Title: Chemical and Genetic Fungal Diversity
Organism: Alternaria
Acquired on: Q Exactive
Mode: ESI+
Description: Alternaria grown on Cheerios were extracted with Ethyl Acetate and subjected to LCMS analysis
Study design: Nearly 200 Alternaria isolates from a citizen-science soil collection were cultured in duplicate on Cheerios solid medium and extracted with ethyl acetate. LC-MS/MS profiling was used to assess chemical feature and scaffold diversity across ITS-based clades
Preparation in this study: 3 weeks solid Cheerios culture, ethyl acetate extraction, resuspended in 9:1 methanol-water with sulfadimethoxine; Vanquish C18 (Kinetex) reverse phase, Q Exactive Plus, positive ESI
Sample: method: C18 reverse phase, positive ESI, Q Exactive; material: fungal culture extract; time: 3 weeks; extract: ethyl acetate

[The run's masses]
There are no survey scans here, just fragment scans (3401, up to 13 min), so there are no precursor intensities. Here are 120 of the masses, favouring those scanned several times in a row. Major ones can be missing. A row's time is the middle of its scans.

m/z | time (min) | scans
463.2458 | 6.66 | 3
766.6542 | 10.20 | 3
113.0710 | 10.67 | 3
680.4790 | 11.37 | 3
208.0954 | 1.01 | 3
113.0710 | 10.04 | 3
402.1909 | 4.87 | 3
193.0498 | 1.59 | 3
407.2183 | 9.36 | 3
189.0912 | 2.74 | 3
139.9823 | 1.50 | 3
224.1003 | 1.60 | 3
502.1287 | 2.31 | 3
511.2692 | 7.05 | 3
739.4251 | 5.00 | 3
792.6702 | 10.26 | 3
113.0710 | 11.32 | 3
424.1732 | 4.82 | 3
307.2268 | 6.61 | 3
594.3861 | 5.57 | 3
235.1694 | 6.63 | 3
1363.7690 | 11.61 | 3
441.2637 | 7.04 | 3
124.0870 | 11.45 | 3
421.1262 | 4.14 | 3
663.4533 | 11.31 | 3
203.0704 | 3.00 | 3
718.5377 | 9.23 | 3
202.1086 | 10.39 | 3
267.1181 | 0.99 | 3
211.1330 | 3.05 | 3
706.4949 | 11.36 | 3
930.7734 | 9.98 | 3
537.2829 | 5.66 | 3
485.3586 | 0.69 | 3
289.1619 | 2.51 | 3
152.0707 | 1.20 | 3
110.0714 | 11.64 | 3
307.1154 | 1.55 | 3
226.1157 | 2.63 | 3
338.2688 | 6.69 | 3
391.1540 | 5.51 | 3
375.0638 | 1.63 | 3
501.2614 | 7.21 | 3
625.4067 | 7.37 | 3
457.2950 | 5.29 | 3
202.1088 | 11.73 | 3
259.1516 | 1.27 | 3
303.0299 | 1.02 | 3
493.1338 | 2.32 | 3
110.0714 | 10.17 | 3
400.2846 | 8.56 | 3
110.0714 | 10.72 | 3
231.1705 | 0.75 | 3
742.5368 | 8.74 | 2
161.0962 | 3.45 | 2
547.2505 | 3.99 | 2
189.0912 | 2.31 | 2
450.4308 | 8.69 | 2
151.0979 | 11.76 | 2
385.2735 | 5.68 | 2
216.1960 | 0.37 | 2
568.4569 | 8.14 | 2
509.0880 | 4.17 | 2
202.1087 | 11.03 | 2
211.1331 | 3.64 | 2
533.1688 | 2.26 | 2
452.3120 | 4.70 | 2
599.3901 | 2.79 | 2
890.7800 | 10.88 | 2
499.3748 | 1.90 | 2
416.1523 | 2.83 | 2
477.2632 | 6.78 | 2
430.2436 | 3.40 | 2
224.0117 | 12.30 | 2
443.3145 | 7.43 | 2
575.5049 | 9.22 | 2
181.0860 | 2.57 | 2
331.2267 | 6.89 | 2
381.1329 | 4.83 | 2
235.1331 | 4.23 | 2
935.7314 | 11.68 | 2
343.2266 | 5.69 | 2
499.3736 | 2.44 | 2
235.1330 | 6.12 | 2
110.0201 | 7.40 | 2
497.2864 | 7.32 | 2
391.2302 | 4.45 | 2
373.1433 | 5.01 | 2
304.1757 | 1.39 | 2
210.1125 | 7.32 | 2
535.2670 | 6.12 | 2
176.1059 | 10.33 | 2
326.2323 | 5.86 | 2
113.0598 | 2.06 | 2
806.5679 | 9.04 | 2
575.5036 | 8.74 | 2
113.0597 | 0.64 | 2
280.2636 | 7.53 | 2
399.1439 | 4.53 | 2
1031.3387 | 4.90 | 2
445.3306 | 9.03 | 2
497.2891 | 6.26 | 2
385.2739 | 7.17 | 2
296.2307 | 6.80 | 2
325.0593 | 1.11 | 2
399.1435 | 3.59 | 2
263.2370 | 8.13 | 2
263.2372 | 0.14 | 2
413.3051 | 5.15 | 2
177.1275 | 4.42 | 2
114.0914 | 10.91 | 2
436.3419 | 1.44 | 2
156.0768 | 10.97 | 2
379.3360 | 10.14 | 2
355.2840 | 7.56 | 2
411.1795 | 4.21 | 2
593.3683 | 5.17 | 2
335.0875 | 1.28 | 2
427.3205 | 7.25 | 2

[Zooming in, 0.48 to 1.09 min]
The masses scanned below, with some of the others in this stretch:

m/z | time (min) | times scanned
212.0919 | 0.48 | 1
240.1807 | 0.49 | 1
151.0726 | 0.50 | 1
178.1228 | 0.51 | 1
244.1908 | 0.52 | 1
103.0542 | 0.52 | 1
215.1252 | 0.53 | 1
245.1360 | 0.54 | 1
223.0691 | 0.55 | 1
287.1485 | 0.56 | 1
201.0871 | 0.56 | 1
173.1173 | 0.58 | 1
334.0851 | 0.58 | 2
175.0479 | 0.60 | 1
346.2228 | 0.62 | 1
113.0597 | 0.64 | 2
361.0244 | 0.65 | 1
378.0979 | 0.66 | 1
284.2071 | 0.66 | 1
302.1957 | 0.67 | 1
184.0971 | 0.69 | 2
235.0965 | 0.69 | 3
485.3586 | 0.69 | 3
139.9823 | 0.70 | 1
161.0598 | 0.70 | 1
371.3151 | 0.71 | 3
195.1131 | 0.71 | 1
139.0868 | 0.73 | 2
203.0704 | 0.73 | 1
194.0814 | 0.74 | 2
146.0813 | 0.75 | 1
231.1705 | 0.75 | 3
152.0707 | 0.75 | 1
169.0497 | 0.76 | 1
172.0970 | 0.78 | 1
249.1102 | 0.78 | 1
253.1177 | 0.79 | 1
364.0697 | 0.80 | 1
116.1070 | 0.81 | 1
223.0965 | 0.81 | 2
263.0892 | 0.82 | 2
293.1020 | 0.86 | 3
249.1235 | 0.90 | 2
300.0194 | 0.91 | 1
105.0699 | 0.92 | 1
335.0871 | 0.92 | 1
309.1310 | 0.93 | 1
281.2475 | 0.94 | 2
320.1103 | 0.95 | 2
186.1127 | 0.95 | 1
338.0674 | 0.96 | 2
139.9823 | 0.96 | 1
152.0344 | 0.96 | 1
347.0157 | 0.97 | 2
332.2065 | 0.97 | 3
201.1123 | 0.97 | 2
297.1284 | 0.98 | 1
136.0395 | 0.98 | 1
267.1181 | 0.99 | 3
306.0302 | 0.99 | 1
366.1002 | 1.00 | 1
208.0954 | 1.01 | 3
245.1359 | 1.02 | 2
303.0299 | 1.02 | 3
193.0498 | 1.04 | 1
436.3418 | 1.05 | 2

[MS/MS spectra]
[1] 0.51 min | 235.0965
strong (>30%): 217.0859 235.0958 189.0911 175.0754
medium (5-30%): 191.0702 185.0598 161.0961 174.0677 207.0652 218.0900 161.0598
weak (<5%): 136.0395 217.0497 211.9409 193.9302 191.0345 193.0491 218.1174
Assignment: Ion C13H15O4+, likely [M+H]+ of C13H14O4; structure open. Estimated probability 0.82.
Annotated peaks:
  235.0958 = C13H15O4+ (precursor)
  217.0859 = C13H13O3+ loss of H2O
  207.0652 = C11H11O4+ loss of C2H4
  191.0702 = C11H11O3+ loss of C2H4O
  189.0911 = C12H13O2+ loss of CH2O2
  185.0598 = C12H9O2+
  175.0754 = C11H11O2+ loss of C2H4O2
  174.0677 = C11H10O2+•
  161.0961 = C11H13O+ loss of C2H2O3
  161.0598 = C10H9O2+ loss of C3H6O2

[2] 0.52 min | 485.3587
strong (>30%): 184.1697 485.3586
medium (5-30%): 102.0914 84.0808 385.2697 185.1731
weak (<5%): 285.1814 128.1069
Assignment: Tentative composition C26H49N2O6+. Estimated probability 0.50.
Chance of each structure for C26H48N2O6 [M+H]+:
  CC1(C)CC(O)CC(C)(C)N1CCOC(=O)CCC(=O)OCCN1C(C)(C)CC(O)CC1(C)C (in silico): 16%
  none of these: 84%
Annotated peaks:
  485.3586 = C26H49N2O6+ (precursor)
  385.2697 = C20H37N2O5+
  285.1814 = C14H25N2O4+
  184.1697 = C11H22NO+
  102.0914 = C5H12NO+
  84.0808 = C5H10N+

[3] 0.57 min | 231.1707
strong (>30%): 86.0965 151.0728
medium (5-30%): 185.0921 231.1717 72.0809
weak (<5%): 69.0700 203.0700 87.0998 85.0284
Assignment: Ion C11H23N2O3+, likely [M+H]+ of C11H22N2O3; structure open. Estimated probability 0.98. Likely class: Carboxylic acids and derivatives.
Chance of each structure for C11H22N2O3 [M+H]+:
  H-Ile-Val-OH, CCC(C)C(N)C(=O)NC(C(=O)O)C(C)C: 6%
  Leucylvaline, CC(C)CC(N)C(=O)NC(C(=O)O)C(C)C: 4%
  none of these: 90%
Annotated peaks:
  231.1717 = C11H23N2O3+ (precursor)
  86.0965 = C5H12N+
  72.0809 = C4H10N+
  69.0700 = C5H9+

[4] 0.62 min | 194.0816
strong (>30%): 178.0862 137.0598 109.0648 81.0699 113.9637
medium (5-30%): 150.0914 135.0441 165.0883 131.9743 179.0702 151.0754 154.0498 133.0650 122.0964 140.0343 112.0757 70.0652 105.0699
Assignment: Ion formula C10H12NO3+; adduct and structure open. Estimated probability 0.96.
Annotated peaks:
  154.0498 = C7H8NO3+ loss of C3H4
  151.0754 = C9H11O2+ loss of HNCO
  150.0914 = C9H12NO+ loss of CO2
  140.0343 = C6H6NO3+ loss of C4H6
  137.0598 = C8H9O2+ loss of C2H3NO
  135.0441 = C8H7O2+ loss of C2H5NO
  133.0650 = C9H9O+ loss of CH3NO2
  122.0964 = C8H12N+ loss of C2O3
  112.0757 = C6H10NO+ loss of C4H2O2
  109.0648 = C7H9O+ loss of C3H3NO2
  105.0699 = C8H9+ loss of C2H3NO3
  81.0699 = C6H9+
  70.0652 = C4H8N+

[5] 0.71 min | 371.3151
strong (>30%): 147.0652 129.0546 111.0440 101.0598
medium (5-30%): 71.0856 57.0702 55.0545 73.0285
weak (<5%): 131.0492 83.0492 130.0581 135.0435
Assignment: [M+H]+, C22H42O4, CCCCC(CC)COC(=O)CCCCC(=O)OCC(CC)CCCC, Di(2-ethylhexyl) adipate [level 2].
Annotated peaks:
  147.0652 = C6H11O4+
  129.0546 = C6H9O3+
  111.0440 = C6H7O2+
  101.0598 = C5H9O2+
  83.0492 = C5H7O+
  71.0856 = C5H11+
  57.0702 = C4H9+ (piece *CCCC)
  55.0545 = C4H7+

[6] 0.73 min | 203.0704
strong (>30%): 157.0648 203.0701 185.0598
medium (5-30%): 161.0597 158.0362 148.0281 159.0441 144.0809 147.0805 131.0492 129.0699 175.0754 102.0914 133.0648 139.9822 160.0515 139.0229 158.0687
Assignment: Ion formula C12H11O3+; adduct and structure open. Estimated probability 1.00.
Annotated peaks:
  203.0701 = C12H11O3+ (precursor)
  185.0598 = C12H9O2+ loss of H2O
  175.0754 = C11H11O2+ loss of CO
  161.0597 = C10H9O2+ loss of C2H2O
  159.0441 = C10H7O2+ loss of C2H4O
  158.0362 = C10H6O2+•
  157.0648 = C11H9O+ loss of CH2O2
  147.0805 = C10H11O+ loss of C2O2
  133.0648 = C9H9O+ loss of C3H2O2
  131.0492 = C9H7O+ loss of C3H4O2
  129.0699 = C10H9+ loss of C2H2O3

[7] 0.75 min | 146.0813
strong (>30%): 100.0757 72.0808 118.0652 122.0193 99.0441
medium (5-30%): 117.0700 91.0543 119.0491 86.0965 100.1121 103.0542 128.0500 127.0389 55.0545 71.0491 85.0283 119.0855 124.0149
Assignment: Ion C6H12NO3+, likely [M+H]+ of C6H11NO3; structure open. Estimated probability 0.95. Likely class: Carboxylic acids and derivatives.
Chance of each structure for C6H11NO3 [M+H]+:
  2-formamido-3-methylbutanoic acid, CC(C)C(NC=O)C(=O)O: 48%
  none of these: 52%
Annotated peaks:
  100.0757 = C5H10NO+ loss of CH2O2
  99.0441 = C5H7O2+ loss of CH5NO
  85.0283 = C4H5O2+ loss of C2H7NO
  72.0808 = C4H10N+ loss of C2H2O3
  71.0491 = C4H7O+ loss of C2H5NO2
  55.0545 = C4H7+ loss of C2H5NO3

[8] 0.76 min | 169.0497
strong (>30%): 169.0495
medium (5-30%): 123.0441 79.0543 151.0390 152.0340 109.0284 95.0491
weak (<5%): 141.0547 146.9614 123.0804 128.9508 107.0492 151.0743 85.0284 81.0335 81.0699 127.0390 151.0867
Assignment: Ion C8H9O4+, likely [M+H]+ of C8H8O4; structure open. Estimated probability 0.81.
Chance of each structure for C8H8O4 [M+H]+:
  Norcantharidin, O=C1OC(=O)C2C3CCC(O3)C12: 10%
  5,7,9-trioxatricyclo[6.3.0.02,6]undec-10-en-4-one, O=C1CC2C(O1)OC1OC=CC12: 4%
  none of these: 86%
Annotated peaks:
  169.0495 = C8H9O4+ (precursor)
  151.0390 = C8H7O3+ loss of H2O
  141.0547 = C7H9O3+ loss of CO
  127.0390 = C6H7O3+ loss of C2H2O
  123.0441 = C7H7O2+ loss of CH2O2
  109.0284 = C6H5O2+ loss of C2H4O2
  107.0492 = C7H7O+ loss of CH2O3
  95.0491 = C6H7O+ loss of C2H2O3
  85.0284 = C4H5O2+ loss of C4H4O2
  81.0699 = C6H9+ loss of C2O4
  81.0335 = C5H5O+ loss of C3H4O3
  79.0543 = C6H7+ loss of C2H2O4

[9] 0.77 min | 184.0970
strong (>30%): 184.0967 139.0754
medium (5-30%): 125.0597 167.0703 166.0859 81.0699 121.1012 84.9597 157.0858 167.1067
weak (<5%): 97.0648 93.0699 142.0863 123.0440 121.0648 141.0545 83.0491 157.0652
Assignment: Ion formula C9H14NO3+; adduct and structure open. Estimated probability 1.00.
Annotated peaks:
  184.0967 = C9H14NO3+ (precursor)
  167.0703 = C9H11O3+ loss of NH3
  166.0859 = C9H12NO2+ loss of H2O
  157.0858 = C8H13O3+ loss of HCN
  142.0863 = C7H12NO2+ loss of C2H2O
  141.0545 = C7H9O3+ loss of C2H5N
  139.0754 = C8H11O2+ loss of CH3NO
  125.0597 = C7H9O2+ loss of C2H5NO
  123.0440 = C7H7O2+ loss of C2H7NO
  121.0648 = C8H9O+ loss of CH5NO2
  97.0648 = C6H9O+ loss of C3H5NO2
  93.0699 = C7H9+ loss of C2H5NO3
  83.0491 = C5H7O+
  81.0699 = C6H9+

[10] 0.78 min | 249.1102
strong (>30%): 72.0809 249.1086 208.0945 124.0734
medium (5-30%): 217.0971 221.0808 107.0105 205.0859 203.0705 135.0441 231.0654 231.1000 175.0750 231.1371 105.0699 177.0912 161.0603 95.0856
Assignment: Tentative composition C12H18NaO4+. Another ion of the same compound would help confirm this.

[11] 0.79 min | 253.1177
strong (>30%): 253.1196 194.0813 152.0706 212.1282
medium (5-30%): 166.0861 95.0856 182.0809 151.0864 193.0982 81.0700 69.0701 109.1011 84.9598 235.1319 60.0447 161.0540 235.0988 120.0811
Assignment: Ion C12H17N2O4+, likely [M+H]+ of C12H16N2O4; structure open. Estimated probability 0.91.
Chance of each structure for C12H16N2O4 [M+H]+:
  CC(=O)NCc1c(COC(C)=O)cnc(C)c1O (in silico): 9%
  N-[[3-(acetamidomethoxy)phenoxy]methyl]acetamide, CC(=O)NCOc1cccc(OCNC(C)=O)c1: 4%
  COC(=O)C1(NC(C)=O)CC(C)C(C)=C(C#N)O1: 3%
  none of these: 84%
Annotated peaks:
  253.1196 = C12H17N2O4+ (precursor)
  194.0813 = C10H12NO3+ loss of C2H5NO
  193.0982 = C10H13N2O2+ loss of C2H4O2
  182.0809 = C9H12NO3+ loss of C3H5NO
  166.0861 = C9H12NO2+ loss of C3H5NO2
  152.0706 = C8H10NO2+
  151.0864 = C8H11N2O+
  120.0811 = C8H10N+
  109.1011 = C8H13+
  95.0856 = C7H11+
  81.0700 = C6H9+
  69.0701 = C5H9+
  60.0447 = C2H6NO+

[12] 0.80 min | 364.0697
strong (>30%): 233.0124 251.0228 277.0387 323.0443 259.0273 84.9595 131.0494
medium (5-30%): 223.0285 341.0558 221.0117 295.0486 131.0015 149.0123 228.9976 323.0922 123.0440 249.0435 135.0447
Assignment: Likely calcium adduct ion: CaC15H18NO7+. Estimated probability 0.67.

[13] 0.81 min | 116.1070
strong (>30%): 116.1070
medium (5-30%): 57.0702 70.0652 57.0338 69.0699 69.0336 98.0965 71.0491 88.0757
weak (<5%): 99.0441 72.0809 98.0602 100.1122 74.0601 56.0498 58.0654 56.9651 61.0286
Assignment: Ion formula C6H14NO+; adduct and structure open. Estimated probability 1.00.
Annotated peaks:
  116.1070 = C6H14NO+ (precursor)
  98.0965 = C6H12N+ loss of H2O
  88.0757 = C4H10NO+ loss of C2H4
  74.0601 = C3H8NO+ loss of C3H6
  72.0809 = C4H10N+ loss of C2H4O
  71.0491 = C4H7O+ loss of C2H7N
  70.0652 = C4H8N+ loss of C2H6O
  69.0699 = C5H9+ loss of CH5NO
  58.0654 = C3H8N+ loss of C3H6O
  57.0702 = C4H9+ loss of C2H5NO
  57.0338 = C3H5O+ loss of C3H9N
  56.0498 = C3H6N+ loss of C3H8O

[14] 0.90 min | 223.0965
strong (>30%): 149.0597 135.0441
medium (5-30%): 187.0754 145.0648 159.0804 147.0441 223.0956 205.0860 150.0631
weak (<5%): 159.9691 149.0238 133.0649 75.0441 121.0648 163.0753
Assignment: Ion formula C12H15O4+; adduct and structure open. Estimated probability 1.00.
Annotated peaks:
  223.0956 = C12H15O4+ (precursor)
  205.0860 = C12H13O3+ loss of H2O
  187.0754 = C12H11O2+ loss of 2 H2O
  159.0804 = C11H11O+ loss of CH2O2 + H2O
  149.0597 = C9H9O2+ loss of C3H6O2
  147.0441 = C9H7O2+ loss of C3H8O2
  145.0648 = C10H9O+ loss of C2H6O3
  135.0441 = C8H7O2+ loss of C4H8O2

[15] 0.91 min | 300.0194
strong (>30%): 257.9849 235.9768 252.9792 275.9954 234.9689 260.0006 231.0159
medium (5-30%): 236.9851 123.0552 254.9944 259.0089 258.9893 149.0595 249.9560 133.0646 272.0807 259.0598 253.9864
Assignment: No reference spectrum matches. Formula: undetermined.

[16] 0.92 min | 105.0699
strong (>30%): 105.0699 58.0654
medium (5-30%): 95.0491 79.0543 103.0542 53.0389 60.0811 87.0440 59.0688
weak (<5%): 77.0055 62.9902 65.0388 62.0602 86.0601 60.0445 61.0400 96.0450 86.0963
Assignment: Ion formula C8H9+; adduct and structure open.

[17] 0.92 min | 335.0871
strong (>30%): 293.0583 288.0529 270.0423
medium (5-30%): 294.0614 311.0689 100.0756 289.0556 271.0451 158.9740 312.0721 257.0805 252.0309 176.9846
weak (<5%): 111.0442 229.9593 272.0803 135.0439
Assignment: Likely calcium adduct ion: CaC11H21NO8+. Estimated probability 0.54.

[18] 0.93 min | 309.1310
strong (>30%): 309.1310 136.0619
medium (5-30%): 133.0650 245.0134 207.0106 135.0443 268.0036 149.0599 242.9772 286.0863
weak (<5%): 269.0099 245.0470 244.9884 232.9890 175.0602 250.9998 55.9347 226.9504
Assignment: Tentative composition C14H22NaO6+. Another ion of the same compound would help confirm this.

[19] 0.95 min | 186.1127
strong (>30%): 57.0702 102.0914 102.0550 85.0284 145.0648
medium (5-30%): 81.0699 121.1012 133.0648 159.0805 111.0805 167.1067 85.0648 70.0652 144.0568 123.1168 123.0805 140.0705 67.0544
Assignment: Ion C9H16NO3+, likely [M+H]+ of C9H15NO3; structure open. Estimated probability 0.80.
Chance of each structure for C9H15NO3 [M+H]+:
  CC(=O)CC(=O)NC(=O)CC(C)C (in silico): 7%
  2-methyl-N-(3-oxobutanoyl)butanamide, CCC(C)C(=O)NC(=O)CC(C)=O: 6%
  N-(3-oxobutanoyl)pentanamide, CCCCC(=O)NC(=O)CC(C)=O: 4%
  none of these: 83%
Annotated peaks:
  140.0705 = C7H10NO2+ loss of C2H6O
  133.0648 = C9H9O+ loss of 2 H2O + NH3
  123.0805 = C8H11O+ loss of CH5NO2
  111.0805 = C7H11O+ loss of C2H5NO2
  102.0914 = C5H12NO+ loss of C4H4O2
  102.0550 = C4H8NO2+ loss of C5H8O
  85.0648 = C5H9O+
  85.0284 = C4H5O2+
  81.0699 = C6H9+
  70.0652 = C4H8N+
  67.0544 = C5H7+
  57.0702 = C4H9+

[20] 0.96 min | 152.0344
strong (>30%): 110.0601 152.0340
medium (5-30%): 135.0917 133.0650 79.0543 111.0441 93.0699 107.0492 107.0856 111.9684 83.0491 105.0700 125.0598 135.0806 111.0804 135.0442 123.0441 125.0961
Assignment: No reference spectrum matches. Formula: undetermined.

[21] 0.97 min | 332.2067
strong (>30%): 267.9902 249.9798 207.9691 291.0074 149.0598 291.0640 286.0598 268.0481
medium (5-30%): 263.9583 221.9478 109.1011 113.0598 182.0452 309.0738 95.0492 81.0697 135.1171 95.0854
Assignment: Tentative composition C16H30NO6+. This scan alone may not settle the call. Some main peaks are unassigned, so the spectrum may be mixed.

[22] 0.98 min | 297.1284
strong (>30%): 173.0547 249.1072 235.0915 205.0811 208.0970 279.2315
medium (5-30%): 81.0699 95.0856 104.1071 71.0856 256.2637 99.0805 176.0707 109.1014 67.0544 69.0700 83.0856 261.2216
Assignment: Tentative composition C9H18N6NaO4+. Estimated probability 0.55.
Chance of each structure for C9H18N6O4 [M+Na]+:
  COCNc1nc(NCOC)nc(N(CO)CO)n1: 8%
  COCN(COC)c1nc(N)nc(N(CO)CO)n1: 7%
  COCN(CO)c1nc(N)nc(N(CO)COC)n1 (in silico): 7%
  none of these: 78%
Annotated peaks:
  249.1072 = C8H14N6NaO2+ loss of CH4O2
  235.0915 = C7H12N6NaO2+ loss of C2H6O2
  205.0811 = C6H10N6NaO+ loss of C3H8O3
  104.1071 = C5H14NO+
  71.0856 = C5H11+
  69.0700 = C5H9+
  67.0544 = C5H7+

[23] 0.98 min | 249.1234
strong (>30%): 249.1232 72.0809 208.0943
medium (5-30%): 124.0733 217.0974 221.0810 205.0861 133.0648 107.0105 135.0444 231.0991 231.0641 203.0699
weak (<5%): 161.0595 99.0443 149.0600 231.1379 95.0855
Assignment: Tentative composition C13H17N2O3+. Another ion of the same compound would help confirm this. Estimated probability 0.70.
Annotated peaks:
  249.1232 = C13H17N2O3+ (precursor)
  217.0974 = C12H13N2O2+ loss of CH4O
  205.0861 = C12H13O3+ loss of CH4N2
  203.0699 = C12H11O3+ loss of CH6N2
  161.0595 = C10H9O2+ loss of C3H8N2O
  149.0600 = C9H9O2+
  135.0444 = C8H7O2+
  133.0648 = C9H9O+
  99.0443 = C5H7O2+
  95.0855 = C7H11+
  72.0809 = C4H10N+

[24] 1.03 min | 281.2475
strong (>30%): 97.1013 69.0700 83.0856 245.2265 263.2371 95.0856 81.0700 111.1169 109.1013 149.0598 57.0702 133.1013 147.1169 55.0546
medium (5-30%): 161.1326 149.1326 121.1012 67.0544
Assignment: Ion formula C18H33O2+; adduct and structure open. Estimated probability 1.00. Likely class: Fatty Acyls.
Annotated peaks:
  263.2371 = C18H31O+ loss of H2O
  245.2265 = C18H29+ loss of 2 H2O
  149.1326 = C11H17+
  147.1169 = C11H15+
  133.1013 = C10H13+
  121.1012 = C9H13+
  111.1169 = C8H15+
  109.1013 = C8H13+
  97.1013 = C7H13+
  95.0856 = C7H11+
  83.0856 = C6H11+
  81.0700 = C6H9+
  69.0700 = C5H9+
  67.0544 = C5H7+
  57.0702 = C4H9+
  55.0546 = C4H7+

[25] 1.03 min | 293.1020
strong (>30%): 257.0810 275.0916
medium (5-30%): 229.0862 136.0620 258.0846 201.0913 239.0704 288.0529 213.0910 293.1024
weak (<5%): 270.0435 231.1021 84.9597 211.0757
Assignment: C15H16O6, [M+H]+: Altenuene or an isomer (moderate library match). COc1cc(O)c2c(c1)C1=CC(O)C(O)CC1(C)OC2=O.
Annotated peaks:
  293.1024 = C15H17O6+ (precursor)
  275.0916 = C15H15O5+ loss of H2O
  257.0810 = C15H13O4+ loss of 2 H2O
  239.0704 = C15H11O3+ loss of 3 H2O
  231.1021 = C14H15O3+ loss of CH2O3
  229.0862 = C14H13O3+ loss of CH2O2 + H2O
  213.0910 = C14H13O2+ loss of CH4O4
  211.0757 = C14H11O2+
  201.0913 = C13H13O2+ loss of C2H4O4

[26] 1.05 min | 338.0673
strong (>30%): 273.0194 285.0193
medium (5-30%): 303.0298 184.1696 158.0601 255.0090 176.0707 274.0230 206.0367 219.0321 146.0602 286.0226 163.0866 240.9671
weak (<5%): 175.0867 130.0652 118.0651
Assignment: Ion C12H18Cl2N3O4+, likely [M+NH4]+ of C12H14Cl2N2O4; structure open. Estimated probability 0.86.
Chance of each structure for C12H14Cl2N2O4 [M+NH4]+:
  NC(=O)c1ccc(C(O)C(CO)NC(=O)C(Cl)Cl)cc1: 18%
  O=CNc1ccc(C(O)C(CO)NC(=O)C(Cl)Cl)cc1 (in silico): 12%
  none of these: 70%
Annotated peaks:
  303.0298 = C12H13Cl2N2O3+ loss of H2O + NH3
  285.0193 = C12H11Cl2N2O2+ loss of 2 H2O + NH3
  273.0194 = C11H11Cl2N2O2+
  255.0090 = C11H9Cl2N2O+
  219.0321 = C11H8ClN2O+
  206.0367 = C11H9ClNO+
  176.0707 = C10H10NO2+
  175.0867 = C10H11N2O+
  163.0866 = C9H11N2O+
  158.0601 = C10H8NO+
  146.0602 = C9H8NO+

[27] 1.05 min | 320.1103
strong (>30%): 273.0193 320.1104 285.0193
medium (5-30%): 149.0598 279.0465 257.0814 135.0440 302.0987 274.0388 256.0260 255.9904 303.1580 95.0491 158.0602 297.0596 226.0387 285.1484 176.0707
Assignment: Tentative composition C14H19NNaO6+. This scan alone may not settle the call. Some main peaks are unassigned, so the spectrum may be mixed.

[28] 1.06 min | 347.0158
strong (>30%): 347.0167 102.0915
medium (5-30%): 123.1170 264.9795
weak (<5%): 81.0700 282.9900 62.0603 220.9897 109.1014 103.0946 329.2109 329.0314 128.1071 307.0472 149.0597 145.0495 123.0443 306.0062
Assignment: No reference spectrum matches. Ranked ion formulas (unconfirmed): C13H17BrClN2O2+ 0.08. Low-mass fragments fit 123.1170 C9H15+, 109.1014 C8H13+, 102.0915 C5H12NO+, 81.0700 C6H9+, 62.0603 C2H8NO+.

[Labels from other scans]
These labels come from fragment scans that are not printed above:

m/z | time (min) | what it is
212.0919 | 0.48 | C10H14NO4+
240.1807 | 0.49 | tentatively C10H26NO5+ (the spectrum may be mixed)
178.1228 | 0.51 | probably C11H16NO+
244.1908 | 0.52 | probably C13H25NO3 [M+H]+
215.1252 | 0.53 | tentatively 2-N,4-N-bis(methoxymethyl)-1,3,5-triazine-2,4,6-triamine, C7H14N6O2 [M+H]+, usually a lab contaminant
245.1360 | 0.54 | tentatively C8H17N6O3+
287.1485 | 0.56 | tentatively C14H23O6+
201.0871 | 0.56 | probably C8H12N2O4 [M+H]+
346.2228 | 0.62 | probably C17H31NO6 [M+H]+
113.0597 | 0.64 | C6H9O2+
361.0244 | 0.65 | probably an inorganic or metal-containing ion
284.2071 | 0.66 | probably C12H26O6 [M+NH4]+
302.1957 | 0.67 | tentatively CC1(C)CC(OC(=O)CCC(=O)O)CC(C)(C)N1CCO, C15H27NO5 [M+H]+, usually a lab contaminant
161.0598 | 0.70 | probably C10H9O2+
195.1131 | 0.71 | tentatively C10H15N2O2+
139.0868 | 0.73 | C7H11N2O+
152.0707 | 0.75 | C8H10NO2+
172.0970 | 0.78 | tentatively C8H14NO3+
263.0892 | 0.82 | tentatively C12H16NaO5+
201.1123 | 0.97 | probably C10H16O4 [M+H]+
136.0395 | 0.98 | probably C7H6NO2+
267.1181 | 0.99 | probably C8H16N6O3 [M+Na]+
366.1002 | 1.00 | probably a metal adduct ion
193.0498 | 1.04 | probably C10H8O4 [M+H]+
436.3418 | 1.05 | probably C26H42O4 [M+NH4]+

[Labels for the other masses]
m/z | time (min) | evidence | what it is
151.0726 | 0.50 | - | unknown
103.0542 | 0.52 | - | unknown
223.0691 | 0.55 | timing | probably [M+Na]+ of the molecule that gives 201.0871 (C8H12N2O4)
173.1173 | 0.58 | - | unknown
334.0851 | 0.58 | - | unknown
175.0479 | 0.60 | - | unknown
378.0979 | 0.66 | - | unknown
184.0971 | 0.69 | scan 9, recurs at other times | C9H14NO3+ (perhaps background, or a peak's tail)
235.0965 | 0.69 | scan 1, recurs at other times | probably C13H14O4 [M+H]+ (perhaps background, or a peak's tail)
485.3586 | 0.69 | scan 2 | tentatively C26H49N2O6+
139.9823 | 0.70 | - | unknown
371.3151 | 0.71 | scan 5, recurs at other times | putatively Di(2-ethylhexyl) adipate, C22H42O4 [M+H]+, usually a lab contaminant (perhaps background, or a peak's tail)
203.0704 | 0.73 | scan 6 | C12H11O3+
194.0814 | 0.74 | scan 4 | C10H12NO3+
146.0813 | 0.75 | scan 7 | probably C6H11NO3 [M+H]+
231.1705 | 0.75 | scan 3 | probably C11H22N2O3 [M+H]+
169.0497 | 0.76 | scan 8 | probably C8H8O4 [M+H]+
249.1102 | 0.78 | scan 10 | tentatively C12H18NaO4+
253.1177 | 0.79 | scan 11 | probably C12H16N2O4 [M+H]+
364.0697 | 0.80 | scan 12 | probably a calcium adduct ion
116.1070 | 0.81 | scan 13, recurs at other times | C6H14NO+ (perhaps background, or a peak's tail)
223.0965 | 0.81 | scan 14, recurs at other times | C12H15O4+ (perhaps background, or a peak's tail)
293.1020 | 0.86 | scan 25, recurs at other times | tentatively Altenuene or an isomer, C15H16O6 [M+H]+ (perhaps background, or a peak's tail)
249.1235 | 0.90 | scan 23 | tentatively C13H17N2O3+
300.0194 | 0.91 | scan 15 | unknown
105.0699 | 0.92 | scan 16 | probably C8H9+
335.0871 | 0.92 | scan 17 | probably a calcium adduct ion
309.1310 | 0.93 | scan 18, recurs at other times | tentatively C14H22NaO6+ (perhaps background, or a peak's tail)
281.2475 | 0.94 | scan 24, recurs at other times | C18H33O2+ (perhaps background, or a peak's tail)
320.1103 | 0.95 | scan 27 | tentatively C14H19NNaO6+ (the spectrum may be mixed)
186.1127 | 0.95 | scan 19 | probably C9H15NO3 [M+H]+
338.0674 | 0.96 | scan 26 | probably C12H14Cl2N2O4 [M+NH4]+
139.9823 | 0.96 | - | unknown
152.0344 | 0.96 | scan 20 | unknown
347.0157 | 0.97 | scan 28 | unknown
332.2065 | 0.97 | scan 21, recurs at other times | tentatively C16H30NO6+ (the spectrum may be mixed) (perhaps background, or a peak's tail)
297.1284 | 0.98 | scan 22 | tentatively C9H18N6NaO4+
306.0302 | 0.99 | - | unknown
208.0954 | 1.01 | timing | probably [M+Na]+ of the molecule that gives 186.1127 (C9H15NO3)
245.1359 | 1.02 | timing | probably [M+H]+ of the molecule that gives 267.1181 (C8H16N6O3)
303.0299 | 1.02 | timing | probably [M+H-H2O]+ of the molecule that gives 338.0674 (C12H14Cl2N2O4)

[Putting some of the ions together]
- At 0.56 min, 2 masses probably come from one molecule, C8H12N2O4: 201.0871 [M+H]+ and 223.0691 [M+Na]+.
- At 0.95 min, 2 masses probably come from one molecule, C9H15NO3: 186.1127 [M+H]+ and 208.0954 [M+Na]+.
- At 0.96 min, 2 masses probably come from one molecule, C12H14Cl2N2O4: 338.0674 [M+NH4]+ and 303.0299 [M+H-H2O]+.
- At 0.99 min, 2 masses probably come from one molecule, C8H16N6O3: 267.1181 [M+Na]+ and 245.1359 [M+H]+.